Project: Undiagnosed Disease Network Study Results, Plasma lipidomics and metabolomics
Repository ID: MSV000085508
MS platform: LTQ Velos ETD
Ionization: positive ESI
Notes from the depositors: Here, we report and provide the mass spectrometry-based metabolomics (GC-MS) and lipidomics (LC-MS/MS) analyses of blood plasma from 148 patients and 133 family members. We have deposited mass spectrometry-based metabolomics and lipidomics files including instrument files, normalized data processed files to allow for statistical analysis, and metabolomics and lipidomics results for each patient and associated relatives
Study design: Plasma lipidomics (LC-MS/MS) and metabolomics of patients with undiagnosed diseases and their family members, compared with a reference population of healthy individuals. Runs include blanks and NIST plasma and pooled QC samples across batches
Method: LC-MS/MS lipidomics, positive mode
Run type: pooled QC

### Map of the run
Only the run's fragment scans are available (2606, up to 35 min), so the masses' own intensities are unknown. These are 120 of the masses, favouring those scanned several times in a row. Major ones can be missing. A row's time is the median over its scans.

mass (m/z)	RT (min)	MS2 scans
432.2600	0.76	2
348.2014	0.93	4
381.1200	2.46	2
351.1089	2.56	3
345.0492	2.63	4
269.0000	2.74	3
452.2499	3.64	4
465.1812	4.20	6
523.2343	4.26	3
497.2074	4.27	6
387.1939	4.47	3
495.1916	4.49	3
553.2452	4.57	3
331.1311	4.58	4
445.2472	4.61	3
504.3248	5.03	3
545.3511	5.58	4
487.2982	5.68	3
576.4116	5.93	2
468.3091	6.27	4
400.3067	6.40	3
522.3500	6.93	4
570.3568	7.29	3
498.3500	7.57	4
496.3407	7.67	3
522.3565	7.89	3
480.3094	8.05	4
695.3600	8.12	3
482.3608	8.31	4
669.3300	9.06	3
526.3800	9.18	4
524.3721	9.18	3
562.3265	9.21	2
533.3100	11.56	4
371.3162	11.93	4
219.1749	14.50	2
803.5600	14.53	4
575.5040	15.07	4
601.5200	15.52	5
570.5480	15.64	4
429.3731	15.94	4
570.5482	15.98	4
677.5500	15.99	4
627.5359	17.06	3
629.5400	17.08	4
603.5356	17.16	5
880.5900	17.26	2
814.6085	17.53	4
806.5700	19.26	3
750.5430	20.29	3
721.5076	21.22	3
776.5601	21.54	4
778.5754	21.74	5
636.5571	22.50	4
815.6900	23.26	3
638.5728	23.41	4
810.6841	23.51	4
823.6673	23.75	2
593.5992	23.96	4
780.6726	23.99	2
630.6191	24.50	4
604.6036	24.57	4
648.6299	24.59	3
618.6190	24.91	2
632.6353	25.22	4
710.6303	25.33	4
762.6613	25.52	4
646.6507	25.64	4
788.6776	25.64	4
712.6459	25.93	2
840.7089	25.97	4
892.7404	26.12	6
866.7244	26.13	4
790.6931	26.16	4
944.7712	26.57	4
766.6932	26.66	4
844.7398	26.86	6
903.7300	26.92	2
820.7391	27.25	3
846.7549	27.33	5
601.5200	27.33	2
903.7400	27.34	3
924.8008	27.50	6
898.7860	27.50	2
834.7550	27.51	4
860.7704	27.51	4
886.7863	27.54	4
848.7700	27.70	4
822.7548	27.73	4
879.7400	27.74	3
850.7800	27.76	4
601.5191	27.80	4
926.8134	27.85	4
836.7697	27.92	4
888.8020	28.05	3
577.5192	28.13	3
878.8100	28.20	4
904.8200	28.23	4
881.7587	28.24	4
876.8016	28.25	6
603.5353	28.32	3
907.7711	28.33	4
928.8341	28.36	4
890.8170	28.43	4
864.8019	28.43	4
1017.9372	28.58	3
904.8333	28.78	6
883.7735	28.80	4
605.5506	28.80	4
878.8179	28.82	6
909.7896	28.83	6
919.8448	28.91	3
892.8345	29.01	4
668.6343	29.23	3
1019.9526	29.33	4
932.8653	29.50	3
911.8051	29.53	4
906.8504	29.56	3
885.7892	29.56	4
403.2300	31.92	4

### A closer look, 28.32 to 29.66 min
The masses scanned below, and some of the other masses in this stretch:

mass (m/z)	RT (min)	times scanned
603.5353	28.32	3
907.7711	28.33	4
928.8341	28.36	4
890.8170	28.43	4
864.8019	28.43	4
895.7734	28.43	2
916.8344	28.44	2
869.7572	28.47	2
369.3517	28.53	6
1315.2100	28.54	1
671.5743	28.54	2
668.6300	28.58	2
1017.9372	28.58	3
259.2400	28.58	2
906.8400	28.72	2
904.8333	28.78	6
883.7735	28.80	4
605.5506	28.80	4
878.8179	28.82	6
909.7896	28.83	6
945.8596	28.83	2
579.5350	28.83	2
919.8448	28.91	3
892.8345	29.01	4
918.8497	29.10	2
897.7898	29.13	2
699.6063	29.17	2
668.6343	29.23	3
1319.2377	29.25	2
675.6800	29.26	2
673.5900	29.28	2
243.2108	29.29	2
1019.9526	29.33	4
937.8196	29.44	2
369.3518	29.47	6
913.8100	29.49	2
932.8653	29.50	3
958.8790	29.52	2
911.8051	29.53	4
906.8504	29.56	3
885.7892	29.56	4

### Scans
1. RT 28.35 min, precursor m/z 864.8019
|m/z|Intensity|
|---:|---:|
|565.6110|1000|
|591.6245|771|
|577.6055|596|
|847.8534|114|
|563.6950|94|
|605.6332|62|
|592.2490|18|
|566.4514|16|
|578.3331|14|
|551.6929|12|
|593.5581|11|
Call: Composition C54H106NO6+; not identified further. This scan alone may not settle the call.

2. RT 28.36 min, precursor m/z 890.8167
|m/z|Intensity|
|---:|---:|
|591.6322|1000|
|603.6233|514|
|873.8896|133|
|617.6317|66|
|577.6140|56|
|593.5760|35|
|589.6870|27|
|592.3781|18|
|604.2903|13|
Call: Composition C56H108NO6+; not identified further. This scan alone may not settle the call. Confidence 0.98.

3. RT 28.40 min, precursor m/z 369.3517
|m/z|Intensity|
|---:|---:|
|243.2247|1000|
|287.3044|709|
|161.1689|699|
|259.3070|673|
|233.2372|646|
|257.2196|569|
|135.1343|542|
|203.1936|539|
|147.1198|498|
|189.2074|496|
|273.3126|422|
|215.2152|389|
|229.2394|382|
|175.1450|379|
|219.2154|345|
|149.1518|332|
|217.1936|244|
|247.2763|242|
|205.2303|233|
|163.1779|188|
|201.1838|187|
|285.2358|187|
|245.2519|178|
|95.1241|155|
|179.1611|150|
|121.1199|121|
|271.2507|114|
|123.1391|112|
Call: Composition C27H45+; not identified further. This scan alone may not settle the call. Much of the strong signal is not assigned to this ion.

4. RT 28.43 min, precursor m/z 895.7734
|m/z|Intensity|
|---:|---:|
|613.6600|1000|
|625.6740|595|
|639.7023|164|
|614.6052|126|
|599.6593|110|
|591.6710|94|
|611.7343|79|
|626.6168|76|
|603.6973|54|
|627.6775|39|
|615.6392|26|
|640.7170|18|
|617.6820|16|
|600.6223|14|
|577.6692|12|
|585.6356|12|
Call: Composition C56H104NaO6+; not identified further. This scan alone may not settle the call.

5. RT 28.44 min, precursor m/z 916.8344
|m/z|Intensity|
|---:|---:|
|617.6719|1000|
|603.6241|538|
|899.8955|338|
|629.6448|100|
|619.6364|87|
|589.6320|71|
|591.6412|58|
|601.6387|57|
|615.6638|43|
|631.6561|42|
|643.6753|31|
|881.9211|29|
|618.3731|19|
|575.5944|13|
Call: Tentative composition C58H110NO6+.

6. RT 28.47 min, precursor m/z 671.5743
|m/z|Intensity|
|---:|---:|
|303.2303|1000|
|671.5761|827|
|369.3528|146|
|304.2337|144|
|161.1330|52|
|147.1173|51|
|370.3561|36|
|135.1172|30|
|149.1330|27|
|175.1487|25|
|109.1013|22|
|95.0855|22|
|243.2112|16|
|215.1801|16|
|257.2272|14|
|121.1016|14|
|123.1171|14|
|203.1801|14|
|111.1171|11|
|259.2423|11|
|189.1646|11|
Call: A weak lead: CE 18:2, C45H76O2, [M+Na]+. Confidence 0.57.
Peaks: 671.5761 precursor | 369.3528 C27H45+ | 303.2303 C18H32NaO2+ | 161.1330 C12H17+ | 147.1173 C11H15+

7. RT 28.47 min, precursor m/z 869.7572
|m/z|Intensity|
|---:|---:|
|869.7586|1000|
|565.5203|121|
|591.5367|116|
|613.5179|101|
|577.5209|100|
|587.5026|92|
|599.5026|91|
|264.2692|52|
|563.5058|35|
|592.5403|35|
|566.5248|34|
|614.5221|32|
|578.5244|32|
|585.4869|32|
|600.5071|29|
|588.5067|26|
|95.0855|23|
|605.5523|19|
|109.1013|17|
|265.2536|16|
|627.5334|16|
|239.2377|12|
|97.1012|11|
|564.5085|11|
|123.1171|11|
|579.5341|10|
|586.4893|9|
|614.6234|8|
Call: Likely formula C54H102O6 ([M+Na]+, ion C54H102NaO6+). Confidence 0.94.
Peaks: 869.7586 precursor | 627.5334 C39H72NaO4+ | 613.5179 C38H70NaO4+ | 599.5026 C37H68NaO4+ | 591.5367 C38H71O4+ | 585.4869 C36H66NaO4+ | 577.5209 C37H69O4+ | 563.5058 C36H67O4+ | 265.2536 C18H33O+ | 239.2377 C16H31O+ | 123.1171 C9H15+ | 109.1013 C8H13+ | 97.1012 C7H13+ | 95.0855 C7H11+

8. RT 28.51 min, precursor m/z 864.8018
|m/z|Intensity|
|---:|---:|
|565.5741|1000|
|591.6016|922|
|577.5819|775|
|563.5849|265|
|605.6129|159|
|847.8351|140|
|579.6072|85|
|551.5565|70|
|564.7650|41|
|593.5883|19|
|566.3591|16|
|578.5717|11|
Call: Comes out with scan 7, and the two masses fit one molecule, C54H102O6, as [M+Na]+ there and [M+NH4]+ here. So this ion is probably C54H106NO6+.

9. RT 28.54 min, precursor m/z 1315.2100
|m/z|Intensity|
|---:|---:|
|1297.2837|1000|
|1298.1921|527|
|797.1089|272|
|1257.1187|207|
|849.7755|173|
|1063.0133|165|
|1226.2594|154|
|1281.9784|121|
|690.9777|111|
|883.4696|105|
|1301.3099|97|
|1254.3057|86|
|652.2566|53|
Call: Tentative composition C90H156NO4+. Another ion of the same compound would help confirm this.

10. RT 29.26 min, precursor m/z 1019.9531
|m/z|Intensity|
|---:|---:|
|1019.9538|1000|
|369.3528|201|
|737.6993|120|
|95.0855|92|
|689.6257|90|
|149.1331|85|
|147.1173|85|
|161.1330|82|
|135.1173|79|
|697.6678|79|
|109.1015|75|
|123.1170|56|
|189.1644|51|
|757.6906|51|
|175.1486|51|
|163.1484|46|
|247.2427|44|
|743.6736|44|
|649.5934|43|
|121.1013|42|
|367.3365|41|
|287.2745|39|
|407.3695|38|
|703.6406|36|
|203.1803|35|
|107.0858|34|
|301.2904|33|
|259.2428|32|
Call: [M+H]+ of C72H122O2; a weak lead is CC(C)CCCC(C)C1CCC2C3CC=C4CC(CCCCCCCCC=CCCCCCCCC(=O)OC5CCC6(C)C(=CCC7C6CCC6(C)C(C(C)CCCC(C)C)CCC76)C5)CCC4(C)C3CCC12C or something close to it. This scan alone may not settle the call. Confidence 0.64.
Peaks: 1019.9538 precursor | 757.6906 C53H89O2+ | 743.6736 C52H87O2+ | 737.6993 C54H89+ | 703.6406 C49H83O2+ | 697.6678 C51H85+ | 689.6257 C48H81O2+ | 649.5934 C45H77O2+ | 407.3695 C30H47+ | 369.3528 C27H45+ | 367.3365 C27H43+ | 301.2904 C22H37+ | 287.2745 C21H35+ | 259.2428 C19H31+ | 247.2427 C18H31+ | 203.1803 C15H23+ | 189.1644 C14H21+ | 175.1486 C13H19+ | 163.1484 C12H19+ | 161.1330 C12H17+ | 149.1331 C11H17+ | 147.1173 C11H15+ | 135.1173 C10H15+ | 123.1170 C9H15+ | 121.1013 C9H13+ | 109.1015 C8H13+ | 107.0858 C8H11+ | 95.0855 C7H11+

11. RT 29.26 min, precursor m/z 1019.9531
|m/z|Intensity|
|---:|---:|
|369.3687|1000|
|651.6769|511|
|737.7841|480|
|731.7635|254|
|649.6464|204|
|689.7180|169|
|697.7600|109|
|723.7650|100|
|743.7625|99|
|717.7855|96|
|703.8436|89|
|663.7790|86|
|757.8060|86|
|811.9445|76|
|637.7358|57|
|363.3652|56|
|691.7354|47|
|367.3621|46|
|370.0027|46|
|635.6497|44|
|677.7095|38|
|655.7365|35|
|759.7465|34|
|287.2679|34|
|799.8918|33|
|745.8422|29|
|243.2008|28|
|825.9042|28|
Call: Tentative composition C72H123O2+. This scan alone may not settle the call.

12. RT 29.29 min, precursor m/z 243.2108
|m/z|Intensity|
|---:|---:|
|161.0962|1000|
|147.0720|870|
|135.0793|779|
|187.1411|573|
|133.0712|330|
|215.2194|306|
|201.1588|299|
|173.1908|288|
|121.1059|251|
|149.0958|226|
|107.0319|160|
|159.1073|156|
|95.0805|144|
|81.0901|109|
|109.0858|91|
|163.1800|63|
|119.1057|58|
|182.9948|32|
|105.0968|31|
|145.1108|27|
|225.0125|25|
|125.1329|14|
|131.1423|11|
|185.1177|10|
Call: Composition C18H27+; not identified further. This scan alone may not settle the call. Much of the strong signal is not assigned to this ion.

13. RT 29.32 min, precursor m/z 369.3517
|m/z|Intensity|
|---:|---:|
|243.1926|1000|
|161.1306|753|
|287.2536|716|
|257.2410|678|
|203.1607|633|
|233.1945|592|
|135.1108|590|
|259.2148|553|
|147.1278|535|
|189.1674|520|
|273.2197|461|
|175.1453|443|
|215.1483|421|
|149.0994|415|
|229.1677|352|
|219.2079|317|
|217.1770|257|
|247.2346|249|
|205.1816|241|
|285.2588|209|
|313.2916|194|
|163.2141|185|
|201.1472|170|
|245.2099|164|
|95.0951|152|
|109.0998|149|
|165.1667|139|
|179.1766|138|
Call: Tentative composition C27H45+. This scan alone may not settle the call. Much of the strong signal is not assigned to this ion.

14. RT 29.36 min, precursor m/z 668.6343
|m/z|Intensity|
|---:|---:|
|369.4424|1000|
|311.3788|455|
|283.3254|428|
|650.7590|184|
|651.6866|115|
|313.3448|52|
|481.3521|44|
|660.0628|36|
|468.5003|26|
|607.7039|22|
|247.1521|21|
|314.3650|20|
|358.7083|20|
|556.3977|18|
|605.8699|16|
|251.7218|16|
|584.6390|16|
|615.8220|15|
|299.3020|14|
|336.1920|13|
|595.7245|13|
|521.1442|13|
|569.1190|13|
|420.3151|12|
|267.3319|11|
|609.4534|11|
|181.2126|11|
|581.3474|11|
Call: Tentative composition C45H82NO2+. This scan alone may not settle the call.

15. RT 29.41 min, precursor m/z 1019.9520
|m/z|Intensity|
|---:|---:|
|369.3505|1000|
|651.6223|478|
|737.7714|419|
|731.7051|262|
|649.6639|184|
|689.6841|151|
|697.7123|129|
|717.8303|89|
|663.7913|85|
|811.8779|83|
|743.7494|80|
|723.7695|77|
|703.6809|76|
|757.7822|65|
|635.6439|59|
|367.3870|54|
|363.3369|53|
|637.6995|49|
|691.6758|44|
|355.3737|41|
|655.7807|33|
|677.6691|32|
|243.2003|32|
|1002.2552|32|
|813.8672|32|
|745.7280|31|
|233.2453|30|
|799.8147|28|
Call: Tentative composition C72H123O2+. This scan alone may not settle the call.

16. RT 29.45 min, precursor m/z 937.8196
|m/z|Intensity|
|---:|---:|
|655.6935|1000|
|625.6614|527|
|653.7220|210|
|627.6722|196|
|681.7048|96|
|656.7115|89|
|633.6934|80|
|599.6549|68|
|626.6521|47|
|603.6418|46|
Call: Composition C59H110NaO6+; not identified further. This scan alone may not settle the call.

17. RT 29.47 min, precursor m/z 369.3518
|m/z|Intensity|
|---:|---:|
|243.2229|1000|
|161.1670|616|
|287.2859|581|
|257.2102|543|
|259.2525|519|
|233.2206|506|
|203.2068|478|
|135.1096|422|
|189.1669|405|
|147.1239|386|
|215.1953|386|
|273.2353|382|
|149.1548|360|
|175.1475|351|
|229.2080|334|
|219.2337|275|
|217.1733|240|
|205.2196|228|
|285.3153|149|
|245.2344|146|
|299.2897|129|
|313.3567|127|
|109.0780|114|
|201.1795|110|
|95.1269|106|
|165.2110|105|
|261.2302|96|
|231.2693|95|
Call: Tentative composition C27H45+. This scan alone may not settle the call. Much of the strong signal is not assigned to this ion.

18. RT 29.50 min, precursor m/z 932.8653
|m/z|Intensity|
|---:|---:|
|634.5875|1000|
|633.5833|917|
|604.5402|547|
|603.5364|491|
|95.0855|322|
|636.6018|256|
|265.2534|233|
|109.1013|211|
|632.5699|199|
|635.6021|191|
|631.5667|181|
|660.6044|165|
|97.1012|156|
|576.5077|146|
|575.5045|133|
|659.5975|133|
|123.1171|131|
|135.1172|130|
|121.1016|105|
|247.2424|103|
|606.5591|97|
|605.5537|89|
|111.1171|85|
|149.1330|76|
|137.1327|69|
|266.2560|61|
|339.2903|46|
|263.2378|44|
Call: Lipid: TG 56:2 (C59H110O6, [M+NH4]+).
Peaks: 660.6044 C43H80O4+• | 659.5975 C43H79O4+ | 633.5833 C41H77O4+ | 631.5667 C41H75O4+ | 605.5537 C39H73O4+ | 603.5364 C39H71O4+ | 575.5045 C37H67O4+ | 339.2903 C21H39O3+ | 265.2534 C18H33O+ | 263.2378 C18H31O+ | 247.2424 C18H31+ | 149.1330 C11H17+ | 137.1327 C10H17+ | 135.1172 C10H15+ | 123.1171 C9H15+ | 121.1016 C9H13+ | 111.1171 C8H15+ | 109.1013 C8H13+ | 97.1012 C7H13+ | 95.0855 C7H11+

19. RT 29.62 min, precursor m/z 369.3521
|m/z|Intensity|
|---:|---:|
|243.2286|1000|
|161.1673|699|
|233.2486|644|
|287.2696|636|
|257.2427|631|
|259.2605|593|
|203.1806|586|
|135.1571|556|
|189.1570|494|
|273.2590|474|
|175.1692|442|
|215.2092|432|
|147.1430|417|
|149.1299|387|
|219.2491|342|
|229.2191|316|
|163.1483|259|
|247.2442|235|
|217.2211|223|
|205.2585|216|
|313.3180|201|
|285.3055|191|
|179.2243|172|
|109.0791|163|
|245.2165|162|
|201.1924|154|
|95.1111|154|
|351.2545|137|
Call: Tentative composition C27H45+. This scan alone may not settle the call. Much of the strong signal is not assigned to this ion.

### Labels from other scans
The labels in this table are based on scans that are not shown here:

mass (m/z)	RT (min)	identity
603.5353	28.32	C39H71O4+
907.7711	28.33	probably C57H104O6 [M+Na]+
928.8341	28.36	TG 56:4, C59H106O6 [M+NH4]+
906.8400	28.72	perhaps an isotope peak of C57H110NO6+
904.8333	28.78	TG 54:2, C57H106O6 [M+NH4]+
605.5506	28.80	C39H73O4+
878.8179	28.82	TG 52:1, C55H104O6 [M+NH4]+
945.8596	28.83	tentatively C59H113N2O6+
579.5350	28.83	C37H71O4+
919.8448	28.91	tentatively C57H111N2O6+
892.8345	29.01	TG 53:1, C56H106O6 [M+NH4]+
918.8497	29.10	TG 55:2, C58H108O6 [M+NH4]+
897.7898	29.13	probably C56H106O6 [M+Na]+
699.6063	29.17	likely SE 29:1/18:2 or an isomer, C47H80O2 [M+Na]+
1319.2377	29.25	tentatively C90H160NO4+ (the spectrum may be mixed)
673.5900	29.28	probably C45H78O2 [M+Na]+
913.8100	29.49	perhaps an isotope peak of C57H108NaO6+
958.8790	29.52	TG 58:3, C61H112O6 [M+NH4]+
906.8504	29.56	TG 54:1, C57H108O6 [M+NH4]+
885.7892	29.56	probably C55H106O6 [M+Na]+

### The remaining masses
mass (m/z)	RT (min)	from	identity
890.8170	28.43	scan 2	probably C56H108NO6+
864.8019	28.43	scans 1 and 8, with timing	probably [M+NH4]+ of the molecule that gives 869.7572 (C54H102O6)
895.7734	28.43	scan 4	probably C56H104NaO6+
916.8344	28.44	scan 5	tentatively C58H110NO6+
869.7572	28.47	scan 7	probably C54H102O6 [M+Na]+
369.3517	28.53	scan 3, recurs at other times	probably C27H45+ (the spectrum may be mixed) (perhaps background, or a peak's tail)
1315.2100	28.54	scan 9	tentatively C90H156NO4+
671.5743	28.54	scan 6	tentatively CE 18:2, C45H76O2 [M+Na]+
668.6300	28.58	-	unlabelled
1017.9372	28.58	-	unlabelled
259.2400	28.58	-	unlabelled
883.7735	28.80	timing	probably [M+Na]+ of the molecule that gives 878.8179 (TG 52:1)
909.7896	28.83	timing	probably [M+Na]+ of the molecule that gives 904.8333 (TG 54:2)
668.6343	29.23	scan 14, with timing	probably [M+NH4]+ of the molecule that gives 673.5900 (C45H78O2)
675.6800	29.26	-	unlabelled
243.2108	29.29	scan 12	probably C18H27+ (the spectrum may be mixed)
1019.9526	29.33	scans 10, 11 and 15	tentatively CC(C)CCCC(C)C1CCC2C3CC=C4CC(CCCCCCCCC=CCCCCCCCC(=O)OC5CCC6(C)C(=CCC7C6CCC6(C)C(C(C)CCCC(C)C)CCC76)C5)CCC4(C)C3CCC12C or an isomer, C72H122O2 [M+H]+
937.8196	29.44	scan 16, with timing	probably [M+Na]+ of the molecule that gives 932.8653 (TG 56:2)
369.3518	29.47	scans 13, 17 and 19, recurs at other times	tentatively C27H45+ (the spectrum may be mixed) (perhaps background, or a peak's tail)
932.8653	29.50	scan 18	TG 56:2, C59H110O6 [M+NH4]+
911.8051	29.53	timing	probably [M+Na]+ of the molecule that gives 906.8504 (TG 54:1)

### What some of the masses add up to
- At 28.47 min, 2 masses probably come from one molecule, C54H102O6: 869.7572 [M+Na]+ and 864.8019 [M+NH4]+.
- At 28.78 min, 2 masses probably come from one molecule, TG 54:2 (C57H106O6): 904.8333 [M+NH4]+ and 909.7896 [M+Na]+.
- At 28.82 min, 2 masses probably come from one molecule, TG 52:1 (C55H104O6): 878.8179 [M+NH4]+ and 883.7735 [M+Na]+.
- At 29.28 min, 2 masses probably come from one molecule, C45H78O2: 673.5900 [M+Na]+ and 668.6343 [M+NH4]+.
- At 29.50 min, 2 masses probably come from one molecule, TG 56:2 (C59H110O6): 932.8653 [M+NH4]+ and 937.8196 [M+Na]+.
- At 29.56 min, 2 masses probably come from one molecule, TG 54:1 (C57H108O6): 906.8504 [M+NH4]+ and 911.8051 [M+Na]+.